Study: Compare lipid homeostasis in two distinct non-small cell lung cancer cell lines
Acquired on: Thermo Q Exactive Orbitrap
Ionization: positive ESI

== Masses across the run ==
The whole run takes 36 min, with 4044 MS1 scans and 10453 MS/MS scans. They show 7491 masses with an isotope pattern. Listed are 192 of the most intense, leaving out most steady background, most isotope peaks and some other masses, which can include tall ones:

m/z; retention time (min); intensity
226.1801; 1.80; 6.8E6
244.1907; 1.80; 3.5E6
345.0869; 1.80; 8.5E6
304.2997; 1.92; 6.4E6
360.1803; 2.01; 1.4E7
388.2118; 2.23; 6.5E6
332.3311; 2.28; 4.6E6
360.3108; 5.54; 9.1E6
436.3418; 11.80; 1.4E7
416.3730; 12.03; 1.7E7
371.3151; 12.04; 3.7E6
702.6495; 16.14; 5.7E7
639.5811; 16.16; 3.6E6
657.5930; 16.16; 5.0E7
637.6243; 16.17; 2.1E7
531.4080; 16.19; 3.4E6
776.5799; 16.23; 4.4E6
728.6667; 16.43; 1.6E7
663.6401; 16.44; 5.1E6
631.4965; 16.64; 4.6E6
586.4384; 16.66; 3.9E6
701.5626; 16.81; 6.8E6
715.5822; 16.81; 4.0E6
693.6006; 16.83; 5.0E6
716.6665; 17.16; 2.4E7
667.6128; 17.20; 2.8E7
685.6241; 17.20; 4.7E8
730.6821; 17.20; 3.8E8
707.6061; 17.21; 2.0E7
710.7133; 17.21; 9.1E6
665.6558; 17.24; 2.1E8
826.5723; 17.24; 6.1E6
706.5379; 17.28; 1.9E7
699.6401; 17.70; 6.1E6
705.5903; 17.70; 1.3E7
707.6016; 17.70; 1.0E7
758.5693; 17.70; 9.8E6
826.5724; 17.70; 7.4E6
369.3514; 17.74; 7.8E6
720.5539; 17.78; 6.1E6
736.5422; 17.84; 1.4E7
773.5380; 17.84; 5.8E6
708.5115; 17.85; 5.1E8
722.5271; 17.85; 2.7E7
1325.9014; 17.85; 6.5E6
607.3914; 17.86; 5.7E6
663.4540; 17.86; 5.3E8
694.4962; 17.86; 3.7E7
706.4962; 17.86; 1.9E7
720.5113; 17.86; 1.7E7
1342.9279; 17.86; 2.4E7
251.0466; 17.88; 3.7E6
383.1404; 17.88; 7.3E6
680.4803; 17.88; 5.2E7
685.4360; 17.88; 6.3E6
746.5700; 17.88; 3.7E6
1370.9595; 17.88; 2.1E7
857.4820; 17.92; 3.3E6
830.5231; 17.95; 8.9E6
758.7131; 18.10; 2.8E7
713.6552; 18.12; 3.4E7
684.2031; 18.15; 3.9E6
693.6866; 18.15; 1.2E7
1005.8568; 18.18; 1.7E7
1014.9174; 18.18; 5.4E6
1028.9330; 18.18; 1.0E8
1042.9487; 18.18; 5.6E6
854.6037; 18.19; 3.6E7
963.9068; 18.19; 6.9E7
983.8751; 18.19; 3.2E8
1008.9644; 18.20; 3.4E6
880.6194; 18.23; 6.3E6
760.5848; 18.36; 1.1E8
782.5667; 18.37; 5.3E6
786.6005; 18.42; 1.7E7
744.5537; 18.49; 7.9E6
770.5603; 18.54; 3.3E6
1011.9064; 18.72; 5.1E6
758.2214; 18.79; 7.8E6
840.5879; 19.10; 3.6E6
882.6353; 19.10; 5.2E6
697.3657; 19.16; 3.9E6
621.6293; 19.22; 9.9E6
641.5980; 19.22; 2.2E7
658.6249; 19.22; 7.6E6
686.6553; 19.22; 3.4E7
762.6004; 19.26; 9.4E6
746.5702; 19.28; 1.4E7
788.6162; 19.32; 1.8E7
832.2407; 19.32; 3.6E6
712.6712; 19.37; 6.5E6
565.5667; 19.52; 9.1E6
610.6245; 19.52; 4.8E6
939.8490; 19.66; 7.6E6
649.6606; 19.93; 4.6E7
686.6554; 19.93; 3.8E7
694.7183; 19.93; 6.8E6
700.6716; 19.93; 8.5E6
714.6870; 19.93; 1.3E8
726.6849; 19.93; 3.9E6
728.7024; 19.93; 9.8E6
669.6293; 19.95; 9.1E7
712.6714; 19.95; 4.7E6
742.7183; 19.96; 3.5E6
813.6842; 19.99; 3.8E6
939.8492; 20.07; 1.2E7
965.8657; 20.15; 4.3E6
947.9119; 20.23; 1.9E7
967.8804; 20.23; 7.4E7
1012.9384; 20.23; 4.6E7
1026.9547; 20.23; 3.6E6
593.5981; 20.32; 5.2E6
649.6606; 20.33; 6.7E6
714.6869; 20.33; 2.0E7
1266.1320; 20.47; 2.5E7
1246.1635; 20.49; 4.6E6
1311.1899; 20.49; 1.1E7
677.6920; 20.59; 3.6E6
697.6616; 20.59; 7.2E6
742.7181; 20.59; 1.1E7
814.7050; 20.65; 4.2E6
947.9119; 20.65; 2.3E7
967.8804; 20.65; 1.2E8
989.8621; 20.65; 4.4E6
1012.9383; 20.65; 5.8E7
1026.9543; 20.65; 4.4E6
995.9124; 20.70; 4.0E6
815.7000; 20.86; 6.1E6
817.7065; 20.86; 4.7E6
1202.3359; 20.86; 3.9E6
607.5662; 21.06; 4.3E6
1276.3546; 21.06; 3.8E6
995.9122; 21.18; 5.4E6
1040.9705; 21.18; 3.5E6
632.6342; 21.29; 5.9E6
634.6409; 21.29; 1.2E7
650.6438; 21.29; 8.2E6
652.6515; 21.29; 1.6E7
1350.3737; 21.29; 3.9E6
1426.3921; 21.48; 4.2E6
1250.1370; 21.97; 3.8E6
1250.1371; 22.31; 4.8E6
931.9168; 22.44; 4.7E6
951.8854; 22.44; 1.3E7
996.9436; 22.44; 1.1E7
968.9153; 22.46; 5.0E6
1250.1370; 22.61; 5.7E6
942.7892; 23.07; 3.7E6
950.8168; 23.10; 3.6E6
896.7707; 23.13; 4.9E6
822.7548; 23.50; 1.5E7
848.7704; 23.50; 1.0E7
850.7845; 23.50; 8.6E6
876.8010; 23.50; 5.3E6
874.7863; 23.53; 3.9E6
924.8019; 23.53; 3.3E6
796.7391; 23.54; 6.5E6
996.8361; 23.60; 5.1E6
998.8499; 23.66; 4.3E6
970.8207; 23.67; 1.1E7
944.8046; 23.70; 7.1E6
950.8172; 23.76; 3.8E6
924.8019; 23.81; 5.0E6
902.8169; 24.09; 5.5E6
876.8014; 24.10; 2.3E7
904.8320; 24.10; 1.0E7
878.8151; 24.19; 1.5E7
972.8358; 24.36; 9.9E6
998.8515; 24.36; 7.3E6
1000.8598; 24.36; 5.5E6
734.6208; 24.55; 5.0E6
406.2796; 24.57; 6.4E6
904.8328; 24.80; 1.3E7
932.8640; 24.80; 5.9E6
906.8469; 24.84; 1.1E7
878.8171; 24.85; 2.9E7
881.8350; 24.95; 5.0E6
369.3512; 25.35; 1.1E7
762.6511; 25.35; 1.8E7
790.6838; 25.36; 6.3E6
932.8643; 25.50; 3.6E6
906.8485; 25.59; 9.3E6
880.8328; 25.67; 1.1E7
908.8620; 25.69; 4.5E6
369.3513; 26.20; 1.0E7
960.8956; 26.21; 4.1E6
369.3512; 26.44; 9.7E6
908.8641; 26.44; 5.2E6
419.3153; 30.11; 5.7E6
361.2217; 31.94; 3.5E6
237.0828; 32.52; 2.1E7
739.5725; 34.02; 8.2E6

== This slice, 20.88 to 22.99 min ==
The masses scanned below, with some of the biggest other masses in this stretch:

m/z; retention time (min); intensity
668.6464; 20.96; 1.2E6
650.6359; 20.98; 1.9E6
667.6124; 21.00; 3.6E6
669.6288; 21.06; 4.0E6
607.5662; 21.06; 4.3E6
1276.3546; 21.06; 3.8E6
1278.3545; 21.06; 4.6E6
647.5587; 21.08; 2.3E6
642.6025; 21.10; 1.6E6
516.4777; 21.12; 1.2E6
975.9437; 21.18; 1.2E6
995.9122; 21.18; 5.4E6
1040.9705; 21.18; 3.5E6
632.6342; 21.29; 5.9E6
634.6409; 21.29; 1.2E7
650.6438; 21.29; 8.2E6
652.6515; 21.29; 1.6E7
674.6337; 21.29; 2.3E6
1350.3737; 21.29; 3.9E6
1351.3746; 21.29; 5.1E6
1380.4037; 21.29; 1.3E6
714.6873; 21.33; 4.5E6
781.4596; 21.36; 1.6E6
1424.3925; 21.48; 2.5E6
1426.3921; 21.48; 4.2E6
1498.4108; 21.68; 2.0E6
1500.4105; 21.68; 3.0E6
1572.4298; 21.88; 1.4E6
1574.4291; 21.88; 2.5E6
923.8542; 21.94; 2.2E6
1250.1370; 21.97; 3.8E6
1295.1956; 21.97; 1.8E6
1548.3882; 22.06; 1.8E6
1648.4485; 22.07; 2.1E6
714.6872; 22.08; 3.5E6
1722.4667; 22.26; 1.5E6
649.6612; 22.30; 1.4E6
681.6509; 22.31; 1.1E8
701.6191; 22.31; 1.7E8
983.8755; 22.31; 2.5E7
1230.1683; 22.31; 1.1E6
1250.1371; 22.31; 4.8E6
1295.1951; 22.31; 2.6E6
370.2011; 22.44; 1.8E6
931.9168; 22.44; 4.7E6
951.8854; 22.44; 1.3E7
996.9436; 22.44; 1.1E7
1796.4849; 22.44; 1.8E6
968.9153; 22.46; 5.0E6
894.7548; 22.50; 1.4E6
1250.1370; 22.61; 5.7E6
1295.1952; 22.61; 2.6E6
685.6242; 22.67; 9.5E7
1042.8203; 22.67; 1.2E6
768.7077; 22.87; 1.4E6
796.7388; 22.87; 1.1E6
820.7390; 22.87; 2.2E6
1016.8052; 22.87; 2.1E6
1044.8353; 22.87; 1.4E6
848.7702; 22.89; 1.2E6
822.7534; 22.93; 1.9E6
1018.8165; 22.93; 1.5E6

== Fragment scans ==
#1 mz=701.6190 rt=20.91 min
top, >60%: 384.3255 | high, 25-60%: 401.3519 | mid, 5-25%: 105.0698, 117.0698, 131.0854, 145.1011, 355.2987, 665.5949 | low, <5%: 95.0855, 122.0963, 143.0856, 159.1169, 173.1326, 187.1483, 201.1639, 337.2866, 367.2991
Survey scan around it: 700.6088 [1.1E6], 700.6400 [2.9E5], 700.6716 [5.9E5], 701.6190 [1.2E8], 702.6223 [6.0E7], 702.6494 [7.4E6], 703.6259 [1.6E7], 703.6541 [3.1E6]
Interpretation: Tentatively CCCCCCC(O)CCCCCCCCCCC(=O)NCc1cccc(CNC(=O)CCCCCCCCCCC(O)CCCCCC)c1 or a related isomer (C44H80N2O4, [M+H]+). Confidence 0.54. Class: Fatty Acyls.
Fragment ions: 105.0698 = C8H9+; 117.0698 = C9H9+; 131.0854 = C10H11+; 145.1011 = C11H13+; 187.1483 = C14H19+; 355.2987 = C25H39O+; 367.2991 = C26H39O+; 384.3255 = C26H42NO+; 401.3519 = C26H45N2O+; 665.5949 = C44H77N2O2+

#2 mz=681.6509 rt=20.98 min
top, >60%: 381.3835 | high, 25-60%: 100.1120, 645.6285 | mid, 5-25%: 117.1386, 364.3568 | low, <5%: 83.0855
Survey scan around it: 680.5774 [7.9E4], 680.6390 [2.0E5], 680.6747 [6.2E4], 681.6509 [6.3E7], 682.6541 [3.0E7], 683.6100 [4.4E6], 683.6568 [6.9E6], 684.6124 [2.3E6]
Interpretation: Tentatively CCCCCCC(O)CCCCCCCCCCC(=O)NCCCCCCNC(=O)CCCCCCCCCCC(O)CCCCCC or a related isomer (C42H84N2O4, [M+H]+). Confidence 0.51. Class: Fatty Acyls.
Fragment ions: 100.1120 = C6H14N+; 117.1386 = C6H17N2+; 364.3568 = C24H46NO+; 381.3835 = C24H49N2O+; 645.6285 = C42H81N2O2+

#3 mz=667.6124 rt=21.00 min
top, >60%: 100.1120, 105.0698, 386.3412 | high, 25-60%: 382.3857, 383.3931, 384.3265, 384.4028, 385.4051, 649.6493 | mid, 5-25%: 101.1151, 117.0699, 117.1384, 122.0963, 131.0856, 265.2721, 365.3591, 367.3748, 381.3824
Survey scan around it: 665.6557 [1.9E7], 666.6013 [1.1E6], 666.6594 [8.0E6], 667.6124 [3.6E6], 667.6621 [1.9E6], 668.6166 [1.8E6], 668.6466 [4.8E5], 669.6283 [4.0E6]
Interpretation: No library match. Tentative formulas, best first: C44H79N2O2+, score 0.64. Under C44H79N2O2+: fragments: 386.3412 C26H44NO+, 385.4051 C25H53O2+, 384.3265 C26H42NO+, 381.3824 C24H49N2O+, 131.0856 C10H11+, 122.0963 C8H12N+, 117.1384 C6H17N2+, 117.0699 C9H9+, 105.0698 C8H9+, 100.1120 C6H14N+.

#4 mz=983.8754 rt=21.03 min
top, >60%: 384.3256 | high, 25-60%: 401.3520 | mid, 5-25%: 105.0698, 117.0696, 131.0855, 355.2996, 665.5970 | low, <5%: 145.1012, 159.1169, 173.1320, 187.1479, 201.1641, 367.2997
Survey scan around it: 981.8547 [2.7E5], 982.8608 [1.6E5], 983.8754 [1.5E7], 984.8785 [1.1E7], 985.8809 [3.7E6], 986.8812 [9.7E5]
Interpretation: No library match. No formula scored well. Low-mass fragments fit 131.0855 C10H11+, 117.0696 C9H9+, 105.0698 C8H9+.

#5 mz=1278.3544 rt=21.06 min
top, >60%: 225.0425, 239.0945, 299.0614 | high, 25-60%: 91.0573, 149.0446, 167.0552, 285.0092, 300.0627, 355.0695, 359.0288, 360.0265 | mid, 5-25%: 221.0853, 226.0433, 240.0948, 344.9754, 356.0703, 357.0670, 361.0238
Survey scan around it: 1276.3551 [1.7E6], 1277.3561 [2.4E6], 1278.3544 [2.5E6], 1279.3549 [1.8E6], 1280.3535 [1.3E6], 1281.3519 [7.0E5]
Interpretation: Likely siloxane background ion. Confidence 0.95.

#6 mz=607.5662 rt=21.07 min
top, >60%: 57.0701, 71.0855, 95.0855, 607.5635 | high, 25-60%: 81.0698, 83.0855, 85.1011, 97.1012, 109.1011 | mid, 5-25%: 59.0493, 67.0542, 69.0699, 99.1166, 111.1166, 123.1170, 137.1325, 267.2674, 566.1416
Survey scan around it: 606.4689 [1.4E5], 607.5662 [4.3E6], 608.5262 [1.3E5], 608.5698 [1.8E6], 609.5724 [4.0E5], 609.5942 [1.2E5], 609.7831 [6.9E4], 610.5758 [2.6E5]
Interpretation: Likely formula C39H76O5 ([M+H-H2O]+, ion C39H75O4+). Confidence 0.87. Class: Glycerolipids.
Fragment ions: 57.0701 = C4H9+; 59.0493 = C3H7O+; 67.0542 = C5H7+; 69.0699 = C5H9+; 71.0855 = C5H11+; 81.0698 = C6H9+; 83.0855 = C6H11+; 85.1011 = C6H13+; 95.0855 = C7H11+; 97.1012 = C7H13+; 99.1166 = C7H15+; 109.1011 = C8H13+; 111.1166 = C8H15+; 123.1170 = C9H15+; 137.1325 = C10H17+; 267.2674 = C18H35O+; 607.5635 = precursor

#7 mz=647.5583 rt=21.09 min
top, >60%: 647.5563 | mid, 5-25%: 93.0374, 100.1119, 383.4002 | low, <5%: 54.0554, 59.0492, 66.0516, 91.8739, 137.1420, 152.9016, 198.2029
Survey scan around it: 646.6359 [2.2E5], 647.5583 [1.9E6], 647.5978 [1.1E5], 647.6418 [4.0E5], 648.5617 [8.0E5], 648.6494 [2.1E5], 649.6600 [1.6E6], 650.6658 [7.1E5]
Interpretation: Ion formula C39H76NaO5+; adduct and structure open. Another ion of the same compound would help confirm this.

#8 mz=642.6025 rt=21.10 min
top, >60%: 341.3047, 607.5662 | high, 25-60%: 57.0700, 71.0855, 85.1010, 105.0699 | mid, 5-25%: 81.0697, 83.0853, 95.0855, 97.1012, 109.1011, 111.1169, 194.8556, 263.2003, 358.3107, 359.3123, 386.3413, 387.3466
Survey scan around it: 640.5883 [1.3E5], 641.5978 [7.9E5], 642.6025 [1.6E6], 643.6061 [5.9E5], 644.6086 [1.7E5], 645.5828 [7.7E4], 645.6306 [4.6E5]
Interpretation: [M+NH4]+ of DG 18:0_18:0, C39H76O5 (rule-based lipid annotation).
Fragment ions: 57.0700 = C4H9+; 71.0855 = C5H11+; 81.0697 = C6H9+; 83.0853 = C6H11+; 85.1010 = C6H13+; 95.0855 = C7H11+; 97.1012 = C7H13+; 105.0699 = C8H9+; 109.1011 = C8H13+; 111.1169 = C8H15+; 263.2003 = C17H27O2+; 341.3047 = C21H41O3+; 387.3466 = C23H47O4+; 607.5662 = C39H75O4+

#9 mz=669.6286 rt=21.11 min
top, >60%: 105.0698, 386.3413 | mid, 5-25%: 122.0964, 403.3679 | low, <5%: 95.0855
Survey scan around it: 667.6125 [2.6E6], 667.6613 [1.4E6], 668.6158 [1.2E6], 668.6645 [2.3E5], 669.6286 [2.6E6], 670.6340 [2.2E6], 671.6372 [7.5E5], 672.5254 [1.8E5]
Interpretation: Tentatively CCCCCCCCCCCCCCCCCC(=O)NCc1cccc(CNC(=O)CCCCCCCCCCCCCCCCC)c1 or a related isomer (C44H80N2O2, [M+H]+). Confidence 0.62.
Fragment ions: 105.0698 = C8H9+; 122.0964 = C8H12N+; 386.3413 = C26H44NO+; 403.3679 = C26H47N2O+

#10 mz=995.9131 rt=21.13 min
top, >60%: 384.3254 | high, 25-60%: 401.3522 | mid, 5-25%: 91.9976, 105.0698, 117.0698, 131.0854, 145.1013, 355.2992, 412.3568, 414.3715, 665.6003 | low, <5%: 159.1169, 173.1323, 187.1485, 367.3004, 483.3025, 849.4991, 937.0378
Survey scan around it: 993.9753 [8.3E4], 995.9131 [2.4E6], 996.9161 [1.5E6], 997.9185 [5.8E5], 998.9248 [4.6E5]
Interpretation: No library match. No formula scored well. Low-mass fragments fit 145.1013 C11H13+, 131.0854 C10H11+, 117.0698 C9H9+, 105.0698 C8H9+.

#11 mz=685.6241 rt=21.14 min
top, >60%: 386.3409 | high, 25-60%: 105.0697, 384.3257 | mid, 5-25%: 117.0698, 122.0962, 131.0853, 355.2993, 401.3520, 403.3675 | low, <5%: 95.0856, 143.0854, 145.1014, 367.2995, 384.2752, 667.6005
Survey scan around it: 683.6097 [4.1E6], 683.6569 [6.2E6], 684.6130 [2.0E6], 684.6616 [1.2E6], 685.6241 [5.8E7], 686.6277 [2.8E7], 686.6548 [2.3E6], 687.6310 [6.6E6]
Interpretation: Tentative composition C44H81N2O3+. Confidence 0.67.
Fragment ions: 105.0697 = C8H9+; 117.0698 = C9H9+; 122.0962 = C8H12N+; 131.0853 = C10H11+; 355.2993 = C25H39O+; 384.3257 = C26H42NO+; 386.3409 = C26H44NO+; 401.3520 = C26H45N2O+; 403.3675 = C26H47N2O+
Ranked candidates for C44H80N2O3 [M+H]+: CCCCCCCCCCCCCCCCCC(=O)NCc1cccc(CNC(=O)CCCCCCCCCCC(O)CCCCCC)c1 (15%); CCCCCCCCCCCCCCCCCC(=O)NCc1ccc(CNC(=O)CCCCCCCCCCC(O)CCCCCC)cc1 (in silico) (4%); something else (81%)

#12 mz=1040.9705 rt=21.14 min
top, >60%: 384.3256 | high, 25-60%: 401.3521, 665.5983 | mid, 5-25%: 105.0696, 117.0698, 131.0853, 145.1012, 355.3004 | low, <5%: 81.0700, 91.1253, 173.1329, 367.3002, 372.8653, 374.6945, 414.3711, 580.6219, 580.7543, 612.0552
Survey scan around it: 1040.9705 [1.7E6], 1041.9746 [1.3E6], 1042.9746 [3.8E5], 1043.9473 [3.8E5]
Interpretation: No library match. No formula scored well. Low-mass fragments fit 145.1012 C11H13+, 131.0853 C10H11+, 117.0698 C9H9+, 105.0696 C8H9+.

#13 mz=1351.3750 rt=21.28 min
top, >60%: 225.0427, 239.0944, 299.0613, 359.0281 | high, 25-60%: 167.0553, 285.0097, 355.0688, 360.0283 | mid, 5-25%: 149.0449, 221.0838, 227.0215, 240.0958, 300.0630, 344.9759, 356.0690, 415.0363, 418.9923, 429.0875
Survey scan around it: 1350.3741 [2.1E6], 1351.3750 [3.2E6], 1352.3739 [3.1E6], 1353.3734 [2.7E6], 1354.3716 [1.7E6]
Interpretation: Likely siloxane background ion. Confidence 0.95.

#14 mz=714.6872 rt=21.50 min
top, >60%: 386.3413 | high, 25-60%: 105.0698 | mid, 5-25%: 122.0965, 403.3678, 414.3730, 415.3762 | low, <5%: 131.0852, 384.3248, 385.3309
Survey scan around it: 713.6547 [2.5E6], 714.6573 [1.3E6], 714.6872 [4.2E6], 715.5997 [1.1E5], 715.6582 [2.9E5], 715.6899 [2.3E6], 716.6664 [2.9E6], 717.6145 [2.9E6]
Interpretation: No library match. Tentative formulas, best first: C44H93NO3P+, score 0.09. Low-mass fragments fit 122.0965 C8H12N+, 105.0698 C8H9+.

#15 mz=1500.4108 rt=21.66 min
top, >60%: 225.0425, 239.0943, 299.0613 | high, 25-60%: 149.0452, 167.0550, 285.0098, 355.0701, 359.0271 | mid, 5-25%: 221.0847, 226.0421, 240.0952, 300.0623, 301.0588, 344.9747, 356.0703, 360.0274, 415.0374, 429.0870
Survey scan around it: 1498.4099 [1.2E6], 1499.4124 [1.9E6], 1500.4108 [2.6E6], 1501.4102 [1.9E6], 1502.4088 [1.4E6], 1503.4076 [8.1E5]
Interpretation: Likely siloxane background ion. Confidence 0.95.

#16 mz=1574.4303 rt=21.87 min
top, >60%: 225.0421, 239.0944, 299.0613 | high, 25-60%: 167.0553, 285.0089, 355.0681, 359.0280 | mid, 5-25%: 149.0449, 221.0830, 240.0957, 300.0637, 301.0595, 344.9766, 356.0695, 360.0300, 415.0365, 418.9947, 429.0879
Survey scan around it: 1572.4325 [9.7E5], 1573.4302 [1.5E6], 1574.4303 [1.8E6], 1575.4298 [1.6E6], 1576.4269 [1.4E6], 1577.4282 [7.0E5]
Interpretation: Likely siloxane background ion. Confidence 0.95.

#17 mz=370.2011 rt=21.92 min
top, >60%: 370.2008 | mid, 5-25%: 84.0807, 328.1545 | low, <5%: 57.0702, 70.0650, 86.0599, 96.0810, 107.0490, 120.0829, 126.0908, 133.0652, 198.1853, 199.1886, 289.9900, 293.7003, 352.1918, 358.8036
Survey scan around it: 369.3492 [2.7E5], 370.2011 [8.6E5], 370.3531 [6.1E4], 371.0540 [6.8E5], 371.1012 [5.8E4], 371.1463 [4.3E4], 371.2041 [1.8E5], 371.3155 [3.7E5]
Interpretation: Ion formula C22H28NO4+; adduct and structure open. Confidence 0.94.
Fragment ions: 57.0702 = C4H9+; 70.0650 = C4H8N+; 84.0807 = C5H10N+; 86.0599 = C4H8NO+; 96.0810 = C6H10N+; 107.0490 = C7H7O+; 126.0908 = C7H12NO+; 133.0652 = C9H9O+; 328.1545 = C19H22NO4+; 370.2008 = precursor

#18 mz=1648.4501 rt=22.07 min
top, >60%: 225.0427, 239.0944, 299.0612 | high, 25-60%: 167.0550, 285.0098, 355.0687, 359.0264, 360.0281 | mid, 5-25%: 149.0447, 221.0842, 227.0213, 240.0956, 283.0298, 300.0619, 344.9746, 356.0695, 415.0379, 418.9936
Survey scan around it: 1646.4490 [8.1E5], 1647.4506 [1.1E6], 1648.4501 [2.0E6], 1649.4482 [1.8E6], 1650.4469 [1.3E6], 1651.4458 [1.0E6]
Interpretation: Likely siloxane background ion. Confidence 0.95.

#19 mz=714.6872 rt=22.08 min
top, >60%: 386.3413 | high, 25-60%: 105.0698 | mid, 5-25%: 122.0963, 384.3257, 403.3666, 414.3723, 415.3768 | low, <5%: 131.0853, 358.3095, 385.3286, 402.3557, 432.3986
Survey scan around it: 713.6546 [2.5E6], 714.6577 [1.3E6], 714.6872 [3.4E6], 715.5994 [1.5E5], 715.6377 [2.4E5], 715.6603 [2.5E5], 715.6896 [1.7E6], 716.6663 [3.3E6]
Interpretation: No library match. Tentative formulas, best first: C46H88N3O2+, score 0.46. Low-mass fragments fit 122.0963 C8H12N+, 105.0698 C8H9+.

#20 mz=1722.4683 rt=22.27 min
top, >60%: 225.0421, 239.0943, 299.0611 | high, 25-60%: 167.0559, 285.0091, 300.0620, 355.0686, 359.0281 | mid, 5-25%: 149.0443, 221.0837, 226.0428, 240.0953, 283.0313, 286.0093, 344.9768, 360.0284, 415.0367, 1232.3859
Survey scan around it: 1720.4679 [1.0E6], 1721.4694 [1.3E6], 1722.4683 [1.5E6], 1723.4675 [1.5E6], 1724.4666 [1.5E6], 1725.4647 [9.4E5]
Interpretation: Likely siloxane background ion. Confidence 0.95.

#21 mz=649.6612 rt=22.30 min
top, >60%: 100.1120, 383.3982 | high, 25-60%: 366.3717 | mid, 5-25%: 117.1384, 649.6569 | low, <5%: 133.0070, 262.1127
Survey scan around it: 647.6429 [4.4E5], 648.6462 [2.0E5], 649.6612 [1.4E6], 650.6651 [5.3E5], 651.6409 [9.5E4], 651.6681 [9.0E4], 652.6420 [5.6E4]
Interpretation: Tentatively N-[6-(octadecanoylamino)hexyl]octadecanamide, CCCCCCCCCCCCCCCCCC(=O)NCCCCCCNC(=O)CCCCCCCCCCCCCCCCC or a related isomer (C42H84N2O2, [M+H]+). Confidence 0.52. Class: Fatty Acyls.
Fragment ions: 100.1120 = C6H14N+; 117.1384 = C6H17N2+; 366.3717 = C24H48NO+; 383.3982 = C24H51N2O+; 649.6569 = precursor
Ranked candidates for C42H84N2O2 [M+H]+: N-[6-(octadecanoylamino)hexyl]octadecanamide, CCCCCCCCCCCCCCCCCC(=O)NCCCCCCNC(=O)CCCCCCCCCCCCCCCCC (37%); something else (63%)

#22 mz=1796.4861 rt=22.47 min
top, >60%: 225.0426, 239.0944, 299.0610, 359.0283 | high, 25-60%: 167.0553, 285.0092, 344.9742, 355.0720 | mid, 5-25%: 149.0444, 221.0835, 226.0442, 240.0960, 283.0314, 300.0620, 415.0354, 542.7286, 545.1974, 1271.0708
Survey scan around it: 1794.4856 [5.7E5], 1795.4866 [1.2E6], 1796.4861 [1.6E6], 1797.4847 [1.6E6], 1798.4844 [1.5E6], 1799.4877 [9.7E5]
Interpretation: Likely siloxane background ion. Confidence 0.95.

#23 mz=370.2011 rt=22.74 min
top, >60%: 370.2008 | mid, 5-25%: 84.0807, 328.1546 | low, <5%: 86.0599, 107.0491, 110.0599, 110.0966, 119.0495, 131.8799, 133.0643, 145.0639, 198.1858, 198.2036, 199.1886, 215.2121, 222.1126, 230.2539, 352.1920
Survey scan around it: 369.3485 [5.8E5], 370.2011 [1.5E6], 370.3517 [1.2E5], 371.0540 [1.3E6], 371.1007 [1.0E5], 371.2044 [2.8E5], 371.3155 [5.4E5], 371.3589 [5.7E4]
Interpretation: Ion formula C22H28NO4+; adduct and structure open. Confidence 0.94.
Fragment ions: 84.0807 = C5H10N+; 86.0599 = C4H8NO+; 107.0491 = C7H7O+; 110.0599 = C6H8NO+; 110.0966 = C7H12N+; 119.0495 = C8H7O+; 133.0643 = C9H9O+; 145.0639 = C10H9O+; 222.1126 = C12H16NO3+; 328.1546 = C19H22NO4+; 370.2008 = precursor

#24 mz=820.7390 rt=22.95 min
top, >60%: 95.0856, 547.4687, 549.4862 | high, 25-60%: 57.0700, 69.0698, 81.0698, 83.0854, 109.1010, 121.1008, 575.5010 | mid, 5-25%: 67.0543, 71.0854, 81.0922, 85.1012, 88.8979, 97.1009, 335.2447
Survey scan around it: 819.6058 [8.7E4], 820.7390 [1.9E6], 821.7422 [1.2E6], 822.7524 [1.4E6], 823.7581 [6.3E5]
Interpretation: Ion formula C51H98NO6+; adduct and structure open. Confidence 0.99. Class: Glycerolipids.
Fragment ions: 57.0700 = C4H9+; 67.0543 = C5H7+; 69.0698 = C5H9+; 71.0854 = C5H11+; 81.0698 = C6H9+; 83.0854 = C6H11+; 85.1012 = C6H13+; 95.0856 = C7H11+; 97.1009 = C7H13+; 109.1010 = C8H13+; 121.1008 = C9H13+; 335.2447 = C20H33NO3+•; 549.4862 = C35H65O4+; 575.5010 = C37H67O4+

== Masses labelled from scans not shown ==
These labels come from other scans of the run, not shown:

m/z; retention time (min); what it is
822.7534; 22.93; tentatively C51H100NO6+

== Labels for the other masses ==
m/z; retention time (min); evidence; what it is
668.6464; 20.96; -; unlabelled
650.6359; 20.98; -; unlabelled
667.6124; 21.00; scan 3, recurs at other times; unlabelled (perhaps background, or a peak's tail)
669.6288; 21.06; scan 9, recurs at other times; tentatively CCCCCCCCCCCCCCCCCC(=O)NCc1cccc(CNC(=O)CCCCCCCCCCCCCCCCC)c1 or an isomer, C44H80N2O2 [M+H]+, usually a lab contaminant (perhaps background, or a peak's tail)
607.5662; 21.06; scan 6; probably C39H76O5 [M+H-H2O]+
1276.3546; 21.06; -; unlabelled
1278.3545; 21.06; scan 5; probably a siloxane background ion
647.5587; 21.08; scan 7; probably C39H76NaO5+
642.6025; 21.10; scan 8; DG 18:0_18:0, C39H76O5 [M+NH4]+
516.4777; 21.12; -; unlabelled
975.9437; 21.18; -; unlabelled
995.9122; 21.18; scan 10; unlabelled
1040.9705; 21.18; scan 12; unlabelled
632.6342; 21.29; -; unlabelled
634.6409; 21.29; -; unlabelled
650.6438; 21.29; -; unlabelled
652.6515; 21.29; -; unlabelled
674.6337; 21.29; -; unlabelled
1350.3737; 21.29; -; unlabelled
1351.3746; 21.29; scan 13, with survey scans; probably an isotope peak of 1350.3737
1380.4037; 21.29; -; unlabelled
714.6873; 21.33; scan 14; unlabelled
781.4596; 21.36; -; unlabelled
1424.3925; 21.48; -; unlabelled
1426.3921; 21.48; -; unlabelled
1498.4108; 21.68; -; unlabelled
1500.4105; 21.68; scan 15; probably a siloxane background ion
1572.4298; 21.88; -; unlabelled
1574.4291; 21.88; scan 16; probably a siloxane background ion
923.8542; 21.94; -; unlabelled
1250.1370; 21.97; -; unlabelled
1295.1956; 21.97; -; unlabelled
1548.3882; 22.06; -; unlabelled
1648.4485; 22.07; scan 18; probably a siloxane background ion
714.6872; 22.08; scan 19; unlabelled
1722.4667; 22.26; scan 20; probably a siloxane background ion
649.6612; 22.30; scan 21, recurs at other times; tentatively N-[6-(octadecanoylamino)hexyl]octadecanamide or an isomer, C42H84N2O2 [M+H]+, usually a lab contaminant (perhaps background, or a peak's tail)
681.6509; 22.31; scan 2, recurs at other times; tentatively CCCCCCC(O)CCCCCCCCCCC(=O)NCCCCCCNC(=O)CCCCCCCCCCC(O)CCCCCC or an isomer, C42H84N2O4 [M+H]+, usually a lab contaminant (perhaps background, or a peak's tail)
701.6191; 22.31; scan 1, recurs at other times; tentatively CCCCCCC(O)CCCCCCCCCCC(=O)NCc1cccc(CNC(=O)CCCCCCCCCCC(O)CCCCCC)c1 or an isomer, C44H80N2O4 [M+H]+, usually a lab contaminant (perhaps background, or a peak's tail)
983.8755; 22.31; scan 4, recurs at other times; unlabelled (perhaps background, or a peak's tail)
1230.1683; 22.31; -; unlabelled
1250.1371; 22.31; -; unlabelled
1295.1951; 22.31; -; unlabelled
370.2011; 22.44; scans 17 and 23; C22H28NO4+
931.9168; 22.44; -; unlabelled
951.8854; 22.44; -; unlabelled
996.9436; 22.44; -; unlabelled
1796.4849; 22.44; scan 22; probably a siloxane background ion
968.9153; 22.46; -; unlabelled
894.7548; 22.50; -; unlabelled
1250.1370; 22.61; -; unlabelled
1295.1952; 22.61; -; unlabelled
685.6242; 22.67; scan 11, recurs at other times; tentatively C44H81N2O3+ (perhaps background, or a peak's tail)
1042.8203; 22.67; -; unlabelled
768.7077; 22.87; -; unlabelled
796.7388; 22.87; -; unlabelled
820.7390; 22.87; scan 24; C51H98NO6+
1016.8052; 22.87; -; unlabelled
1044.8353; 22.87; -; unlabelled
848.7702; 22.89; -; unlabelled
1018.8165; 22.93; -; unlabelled